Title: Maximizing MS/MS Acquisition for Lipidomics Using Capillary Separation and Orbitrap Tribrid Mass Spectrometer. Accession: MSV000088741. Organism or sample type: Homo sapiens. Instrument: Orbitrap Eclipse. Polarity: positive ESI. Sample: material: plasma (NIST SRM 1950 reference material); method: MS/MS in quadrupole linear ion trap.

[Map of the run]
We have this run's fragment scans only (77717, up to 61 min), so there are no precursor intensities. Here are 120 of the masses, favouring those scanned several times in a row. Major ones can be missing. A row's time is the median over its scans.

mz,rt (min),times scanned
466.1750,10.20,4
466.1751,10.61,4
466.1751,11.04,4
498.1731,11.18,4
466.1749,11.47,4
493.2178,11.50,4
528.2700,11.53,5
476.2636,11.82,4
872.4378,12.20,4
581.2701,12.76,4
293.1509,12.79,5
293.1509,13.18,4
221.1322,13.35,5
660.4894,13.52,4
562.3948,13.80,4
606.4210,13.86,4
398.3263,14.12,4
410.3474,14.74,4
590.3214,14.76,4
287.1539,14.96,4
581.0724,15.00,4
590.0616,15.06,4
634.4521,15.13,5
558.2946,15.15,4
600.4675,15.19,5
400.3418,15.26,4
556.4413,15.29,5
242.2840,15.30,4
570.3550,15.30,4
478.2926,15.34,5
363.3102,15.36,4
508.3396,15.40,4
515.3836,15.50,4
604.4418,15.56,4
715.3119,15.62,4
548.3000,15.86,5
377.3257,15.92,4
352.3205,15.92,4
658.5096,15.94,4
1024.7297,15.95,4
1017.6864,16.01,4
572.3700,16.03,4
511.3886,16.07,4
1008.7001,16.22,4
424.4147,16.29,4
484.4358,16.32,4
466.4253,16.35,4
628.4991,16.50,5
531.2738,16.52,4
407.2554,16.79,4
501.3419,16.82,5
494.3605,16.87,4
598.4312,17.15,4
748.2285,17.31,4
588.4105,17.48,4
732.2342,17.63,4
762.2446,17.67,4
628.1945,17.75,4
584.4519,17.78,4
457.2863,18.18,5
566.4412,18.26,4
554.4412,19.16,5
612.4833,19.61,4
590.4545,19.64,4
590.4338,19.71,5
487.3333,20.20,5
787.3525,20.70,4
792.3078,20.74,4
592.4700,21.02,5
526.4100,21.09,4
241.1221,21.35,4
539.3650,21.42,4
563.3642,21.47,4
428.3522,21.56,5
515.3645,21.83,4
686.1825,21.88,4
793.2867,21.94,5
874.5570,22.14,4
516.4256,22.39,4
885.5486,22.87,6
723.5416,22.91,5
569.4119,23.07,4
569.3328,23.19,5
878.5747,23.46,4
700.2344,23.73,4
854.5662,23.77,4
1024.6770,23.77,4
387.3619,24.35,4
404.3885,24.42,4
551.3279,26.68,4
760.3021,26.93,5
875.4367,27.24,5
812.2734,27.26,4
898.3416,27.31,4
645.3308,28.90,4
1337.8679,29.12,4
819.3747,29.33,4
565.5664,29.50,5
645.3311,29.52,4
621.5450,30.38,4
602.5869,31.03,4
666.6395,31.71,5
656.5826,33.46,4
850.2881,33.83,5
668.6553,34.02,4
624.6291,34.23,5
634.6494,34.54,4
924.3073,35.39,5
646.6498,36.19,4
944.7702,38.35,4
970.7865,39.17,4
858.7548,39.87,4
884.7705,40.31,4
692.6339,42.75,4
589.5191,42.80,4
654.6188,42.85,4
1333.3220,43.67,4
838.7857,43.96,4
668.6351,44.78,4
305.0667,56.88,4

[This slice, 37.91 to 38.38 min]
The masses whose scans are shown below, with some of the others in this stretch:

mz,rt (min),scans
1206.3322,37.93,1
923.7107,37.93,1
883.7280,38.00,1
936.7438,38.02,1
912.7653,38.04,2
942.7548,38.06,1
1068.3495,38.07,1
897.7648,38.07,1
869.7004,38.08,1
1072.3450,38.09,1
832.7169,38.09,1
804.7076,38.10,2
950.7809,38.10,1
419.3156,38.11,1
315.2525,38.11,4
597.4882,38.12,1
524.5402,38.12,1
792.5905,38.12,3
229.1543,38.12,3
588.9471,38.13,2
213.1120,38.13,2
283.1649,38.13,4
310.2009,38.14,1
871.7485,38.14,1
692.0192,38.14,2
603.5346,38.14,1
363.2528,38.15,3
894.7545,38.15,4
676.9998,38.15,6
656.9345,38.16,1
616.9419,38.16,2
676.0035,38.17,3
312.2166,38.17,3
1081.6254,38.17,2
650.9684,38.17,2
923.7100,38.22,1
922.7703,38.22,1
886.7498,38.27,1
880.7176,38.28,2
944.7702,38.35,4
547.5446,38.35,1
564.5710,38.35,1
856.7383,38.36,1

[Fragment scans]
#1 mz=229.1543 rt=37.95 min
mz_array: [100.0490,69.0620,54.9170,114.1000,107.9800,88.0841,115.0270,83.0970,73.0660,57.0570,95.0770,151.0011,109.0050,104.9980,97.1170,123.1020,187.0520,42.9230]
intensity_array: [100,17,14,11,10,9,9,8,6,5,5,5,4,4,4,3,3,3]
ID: Tentative composition C11H21N2O3+. A better scan would help confirm this. Some main peaks are unassigned, so the spectrum may be mixed.

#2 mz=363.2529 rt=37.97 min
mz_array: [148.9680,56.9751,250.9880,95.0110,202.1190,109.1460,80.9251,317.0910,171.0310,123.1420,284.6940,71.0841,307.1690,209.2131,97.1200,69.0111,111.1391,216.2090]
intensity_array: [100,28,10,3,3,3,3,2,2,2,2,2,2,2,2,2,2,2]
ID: Tentative composition C22H35O4+. Some main peaks are unassigned, so the spectrum may be mixed.

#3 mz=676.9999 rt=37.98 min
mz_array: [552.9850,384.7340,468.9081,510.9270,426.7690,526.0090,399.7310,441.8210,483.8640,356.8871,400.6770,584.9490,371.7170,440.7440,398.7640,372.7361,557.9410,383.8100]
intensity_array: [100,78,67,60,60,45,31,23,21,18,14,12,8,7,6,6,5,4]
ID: Reads as inorganic or metal-containing ion. Estimated probability 0.65.

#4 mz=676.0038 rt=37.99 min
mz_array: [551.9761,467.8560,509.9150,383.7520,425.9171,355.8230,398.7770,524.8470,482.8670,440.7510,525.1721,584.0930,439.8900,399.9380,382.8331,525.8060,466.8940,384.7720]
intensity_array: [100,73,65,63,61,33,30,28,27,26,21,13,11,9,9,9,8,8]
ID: Reads as inorganic or metal-containing ion. Estimated probability 0.65.

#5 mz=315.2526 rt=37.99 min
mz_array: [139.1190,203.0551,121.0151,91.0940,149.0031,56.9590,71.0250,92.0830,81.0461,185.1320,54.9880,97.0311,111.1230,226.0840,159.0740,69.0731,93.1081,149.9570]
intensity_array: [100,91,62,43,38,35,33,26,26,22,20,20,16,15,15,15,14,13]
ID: Tentative composition C18H35O4+. A better scan would help confirm this. Some main peaks are unassigned, so the spectrum may be mixed.

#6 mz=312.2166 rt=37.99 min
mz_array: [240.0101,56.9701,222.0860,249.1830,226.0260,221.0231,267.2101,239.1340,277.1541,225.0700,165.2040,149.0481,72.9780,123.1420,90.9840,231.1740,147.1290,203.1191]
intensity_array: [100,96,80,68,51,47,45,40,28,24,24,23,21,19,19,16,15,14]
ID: Tentative composition C17H30NO4+. Some main peaks are unassigned, so the spectrum may be mixed.

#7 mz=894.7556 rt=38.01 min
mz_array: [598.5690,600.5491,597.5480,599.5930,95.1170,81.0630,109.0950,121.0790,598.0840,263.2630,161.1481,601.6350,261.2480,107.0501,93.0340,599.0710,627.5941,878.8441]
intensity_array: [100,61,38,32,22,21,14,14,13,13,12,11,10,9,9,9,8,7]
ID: Composition C57H100NO6+; not identified further.

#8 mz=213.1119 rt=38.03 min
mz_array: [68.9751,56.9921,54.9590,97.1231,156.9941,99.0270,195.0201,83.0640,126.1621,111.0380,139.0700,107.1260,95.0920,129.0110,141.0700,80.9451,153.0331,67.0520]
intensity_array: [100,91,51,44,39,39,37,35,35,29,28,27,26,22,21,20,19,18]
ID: Not annotated.

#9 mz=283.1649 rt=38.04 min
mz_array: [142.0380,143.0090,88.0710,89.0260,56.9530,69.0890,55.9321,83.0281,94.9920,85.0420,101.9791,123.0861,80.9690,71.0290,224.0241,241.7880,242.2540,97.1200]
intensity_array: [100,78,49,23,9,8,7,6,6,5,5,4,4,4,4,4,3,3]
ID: Tentative composition C14H23N2O4+. A better scan would help confirm this.

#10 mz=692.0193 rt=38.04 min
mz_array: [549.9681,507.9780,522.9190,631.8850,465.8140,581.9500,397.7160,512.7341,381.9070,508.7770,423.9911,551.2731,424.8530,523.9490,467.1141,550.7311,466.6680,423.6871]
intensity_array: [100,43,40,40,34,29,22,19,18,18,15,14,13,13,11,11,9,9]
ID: Reads as inorganic or metal-containing ion. Estimated probability 0.65.

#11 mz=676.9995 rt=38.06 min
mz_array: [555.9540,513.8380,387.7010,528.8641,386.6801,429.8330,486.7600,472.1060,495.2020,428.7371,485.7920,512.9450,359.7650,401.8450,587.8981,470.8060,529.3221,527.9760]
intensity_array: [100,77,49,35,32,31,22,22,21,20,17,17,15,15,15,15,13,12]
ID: Reads as inorganic or metal-containing ion. Estimated probability 0.65.

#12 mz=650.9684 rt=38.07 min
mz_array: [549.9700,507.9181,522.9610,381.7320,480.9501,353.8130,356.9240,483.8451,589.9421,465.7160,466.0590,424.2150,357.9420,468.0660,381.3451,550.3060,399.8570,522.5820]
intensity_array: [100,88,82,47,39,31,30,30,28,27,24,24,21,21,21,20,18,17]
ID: Reads as inorganic or metal-containing ion. Estimated probability 0.65.

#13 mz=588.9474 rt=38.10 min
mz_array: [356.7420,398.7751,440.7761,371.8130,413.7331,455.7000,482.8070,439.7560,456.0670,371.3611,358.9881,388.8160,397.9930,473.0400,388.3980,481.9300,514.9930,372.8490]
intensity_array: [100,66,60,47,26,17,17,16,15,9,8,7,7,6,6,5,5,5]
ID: Reads as inorganic or metal-containing ion. Estimated probability 0.65.

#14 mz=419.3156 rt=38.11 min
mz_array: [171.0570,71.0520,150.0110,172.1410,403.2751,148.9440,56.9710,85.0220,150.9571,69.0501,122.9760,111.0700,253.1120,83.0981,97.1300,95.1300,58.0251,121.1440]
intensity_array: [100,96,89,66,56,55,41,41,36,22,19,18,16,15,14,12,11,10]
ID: Tentative composition C26H43O4+. Some main peaks are unassigned, so the spectrum may be mixed.

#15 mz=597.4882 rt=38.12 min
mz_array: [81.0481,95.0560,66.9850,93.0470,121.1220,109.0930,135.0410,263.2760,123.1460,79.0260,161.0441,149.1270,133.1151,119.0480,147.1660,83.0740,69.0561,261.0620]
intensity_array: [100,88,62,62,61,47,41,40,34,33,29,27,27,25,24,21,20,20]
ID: Unknown.

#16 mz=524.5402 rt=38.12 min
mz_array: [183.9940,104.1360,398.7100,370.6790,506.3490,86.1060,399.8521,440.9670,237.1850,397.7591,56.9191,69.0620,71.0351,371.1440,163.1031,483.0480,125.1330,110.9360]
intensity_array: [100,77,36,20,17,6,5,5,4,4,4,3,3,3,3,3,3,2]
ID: Tentative composition C34H70NO2+. Some main peaks are unassigned, so the spectrum may be mixed.

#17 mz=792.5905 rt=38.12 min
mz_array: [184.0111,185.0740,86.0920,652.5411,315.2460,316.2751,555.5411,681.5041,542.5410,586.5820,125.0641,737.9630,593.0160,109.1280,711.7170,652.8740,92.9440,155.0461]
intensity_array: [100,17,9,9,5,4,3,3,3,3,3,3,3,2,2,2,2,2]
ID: Tentative composition C46H83NO7P+. Some main peaks are unassigned, so the spectrum may be mixed.

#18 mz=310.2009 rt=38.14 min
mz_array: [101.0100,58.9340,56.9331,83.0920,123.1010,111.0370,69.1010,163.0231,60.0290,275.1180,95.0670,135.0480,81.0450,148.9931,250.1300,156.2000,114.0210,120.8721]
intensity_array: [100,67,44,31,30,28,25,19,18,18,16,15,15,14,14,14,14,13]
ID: Unassigned.

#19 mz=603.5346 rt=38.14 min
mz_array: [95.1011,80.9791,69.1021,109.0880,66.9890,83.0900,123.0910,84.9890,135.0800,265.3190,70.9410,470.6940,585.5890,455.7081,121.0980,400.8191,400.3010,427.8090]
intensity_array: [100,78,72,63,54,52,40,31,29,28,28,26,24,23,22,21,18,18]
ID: Tentative composition C39H71O4+.

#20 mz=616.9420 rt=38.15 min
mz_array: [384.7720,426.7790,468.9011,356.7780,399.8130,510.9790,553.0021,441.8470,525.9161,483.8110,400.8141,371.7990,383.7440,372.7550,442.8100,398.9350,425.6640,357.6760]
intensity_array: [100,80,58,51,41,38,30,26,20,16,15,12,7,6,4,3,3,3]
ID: Reads as inorganic or metal-containing ion. Estimated probability 0.65.

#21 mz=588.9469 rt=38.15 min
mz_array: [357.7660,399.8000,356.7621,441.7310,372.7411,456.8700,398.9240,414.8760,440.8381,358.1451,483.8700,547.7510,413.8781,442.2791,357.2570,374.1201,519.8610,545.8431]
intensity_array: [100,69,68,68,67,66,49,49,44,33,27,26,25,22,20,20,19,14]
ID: Reads as inorganic or metal-containing ion. Estimated probability 0.65.

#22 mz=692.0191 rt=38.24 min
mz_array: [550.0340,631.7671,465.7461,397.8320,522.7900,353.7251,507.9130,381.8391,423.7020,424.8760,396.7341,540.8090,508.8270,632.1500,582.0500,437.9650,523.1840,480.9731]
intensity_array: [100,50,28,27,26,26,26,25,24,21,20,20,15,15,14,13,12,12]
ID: Reads as inorganic or metal-containing ion. Estimated probability 0.65.

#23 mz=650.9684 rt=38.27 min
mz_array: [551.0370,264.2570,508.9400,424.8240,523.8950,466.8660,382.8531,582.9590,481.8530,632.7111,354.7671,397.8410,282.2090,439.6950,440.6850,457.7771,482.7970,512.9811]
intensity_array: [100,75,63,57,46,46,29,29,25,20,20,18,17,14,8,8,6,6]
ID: Reads as inorganic or metal-containing ion. Estimated probability 0.65.

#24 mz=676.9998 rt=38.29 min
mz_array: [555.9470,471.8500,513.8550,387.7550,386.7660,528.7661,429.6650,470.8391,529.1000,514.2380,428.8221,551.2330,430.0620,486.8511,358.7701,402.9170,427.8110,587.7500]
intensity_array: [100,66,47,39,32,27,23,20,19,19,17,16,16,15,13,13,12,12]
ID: Reads as inorganic or metal-containing ion. Estimated probability 0.65.

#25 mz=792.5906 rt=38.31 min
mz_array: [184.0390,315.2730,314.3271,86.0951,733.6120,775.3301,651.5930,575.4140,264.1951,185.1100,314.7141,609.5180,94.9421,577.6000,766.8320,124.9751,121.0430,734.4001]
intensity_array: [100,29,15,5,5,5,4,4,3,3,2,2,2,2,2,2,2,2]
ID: Likely the lipid PC 38:4 (C46H84NO8P, [M+H-H2O]+). Estimated probability 0.74.
Assigned peaks: 184.0390 C11H6NO2+

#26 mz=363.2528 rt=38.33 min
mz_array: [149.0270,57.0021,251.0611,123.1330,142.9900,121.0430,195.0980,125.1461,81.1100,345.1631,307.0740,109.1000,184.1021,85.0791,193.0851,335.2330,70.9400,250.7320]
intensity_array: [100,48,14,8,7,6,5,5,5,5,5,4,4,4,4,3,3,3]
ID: Tentative composition C22H35O4+. Some main peaks are unassigned, so the spectrum may be mixed.

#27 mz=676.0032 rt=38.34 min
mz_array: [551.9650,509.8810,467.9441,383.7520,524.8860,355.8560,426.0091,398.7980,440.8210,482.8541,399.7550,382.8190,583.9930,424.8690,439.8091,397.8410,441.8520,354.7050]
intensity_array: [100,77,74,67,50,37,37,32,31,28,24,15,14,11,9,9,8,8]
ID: Reads as inorganic or metal-containing ion. Estimated probability 0.65.

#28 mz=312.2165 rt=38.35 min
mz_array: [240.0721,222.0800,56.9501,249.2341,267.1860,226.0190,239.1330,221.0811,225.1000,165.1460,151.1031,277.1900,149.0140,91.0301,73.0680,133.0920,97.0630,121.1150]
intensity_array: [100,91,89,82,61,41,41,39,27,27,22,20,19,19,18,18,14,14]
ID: Tentative composition C17H30NO4+. This ion alone may not settle the call. Some main peaks are unassigned, so the spectrum may be mixed.

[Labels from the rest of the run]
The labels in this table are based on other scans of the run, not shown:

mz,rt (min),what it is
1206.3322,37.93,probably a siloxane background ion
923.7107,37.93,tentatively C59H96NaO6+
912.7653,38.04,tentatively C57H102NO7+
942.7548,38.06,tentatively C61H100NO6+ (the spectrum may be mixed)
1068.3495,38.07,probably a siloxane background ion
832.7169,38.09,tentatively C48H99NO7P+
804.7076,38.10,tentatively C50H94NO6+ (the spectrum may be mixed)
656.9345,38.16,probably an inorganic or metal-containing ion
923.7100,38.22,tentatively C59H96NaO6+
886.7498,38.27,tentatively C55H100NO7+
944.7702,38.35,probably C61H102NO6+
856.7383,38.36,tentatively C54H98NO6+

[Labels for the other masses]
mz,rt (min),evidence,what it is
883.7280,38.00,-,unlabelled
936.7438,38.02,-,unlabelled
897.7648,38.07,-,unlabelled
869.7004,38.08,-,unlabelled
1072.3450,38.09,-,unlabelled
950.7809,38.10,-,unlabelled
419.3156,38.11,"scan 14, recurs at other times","tentatively C26H43O4+ (the spectrum may be mixed) (perhaps background, or a peak's tail)"
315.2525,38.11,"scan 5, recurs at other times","tentatively C18H35O4+ (the spectrum may be mixed) (perhaps background, or a peak's tail)"
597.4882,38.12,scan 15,unlabelled
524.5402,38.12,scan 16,tentatively C34H70NO2+ (the spectrum may be mixed)
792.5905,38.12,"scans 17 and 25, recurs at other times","likely PC 38:4, C46H84NO8P [M+H-H2O]+ (perhaps background, or a peak's tail)"
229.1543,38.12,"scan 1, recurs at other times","tentatively C11H21N2O3+ (the spectrum may be mixed) (perhaps background, or a peak's tail)"
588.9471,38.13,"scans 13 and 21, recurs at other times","probably an inorganic or metal-containing ion (perhaps background, or a peak's tail)"
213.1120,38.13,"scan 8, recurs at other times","unlabelled (perhaps background, or a peak's tail)"
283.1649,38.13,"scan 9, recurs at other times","tentatively C14H23N2O4+ (perhaps background, or a peak's tail)"
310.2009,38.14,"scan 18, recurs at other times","unlabelled (perhaps background, or a peak's tail)"
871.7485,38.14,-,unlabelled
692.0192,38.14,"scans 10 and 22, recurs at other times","probably an inorganic or metal-containing ion (perhaps background, or a peak's tail)"
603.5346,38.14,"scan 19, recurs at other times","tentatively C39H71O4+ (perhaps background, or a peak's tail)"
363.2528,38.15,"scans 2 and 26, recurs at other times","tentatively C22H35O4+ (the spectrum may be mixed) (perhaps background, or a peak's tail)"
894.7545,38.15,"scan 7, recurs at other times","probably C57H100NO6+ (perhaps background, or a peak's tail)"
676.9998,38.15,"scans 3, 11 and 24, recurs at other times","probably an inorganic or metal-containing ion (perhaps background, or a peak's tail)"
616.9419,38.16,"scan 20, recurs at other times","probably an inorganic or metal-containing ion (perhaps background, or a peak's tail)"
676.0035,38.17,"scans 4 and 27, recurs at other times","probably an inorganic or metal-containing ion (perhaps background, or a peak's tail)"
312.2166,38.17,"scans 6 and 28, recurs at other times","tentatively C17H30NO4+ (the spectrum may be mixed) (perhaps background, or a peak's tail)"
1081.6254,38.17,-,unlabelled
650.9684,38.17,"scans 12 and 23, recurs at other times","probably an inorganic or metal-containing ion (perhaps background, or a peak's tail)"
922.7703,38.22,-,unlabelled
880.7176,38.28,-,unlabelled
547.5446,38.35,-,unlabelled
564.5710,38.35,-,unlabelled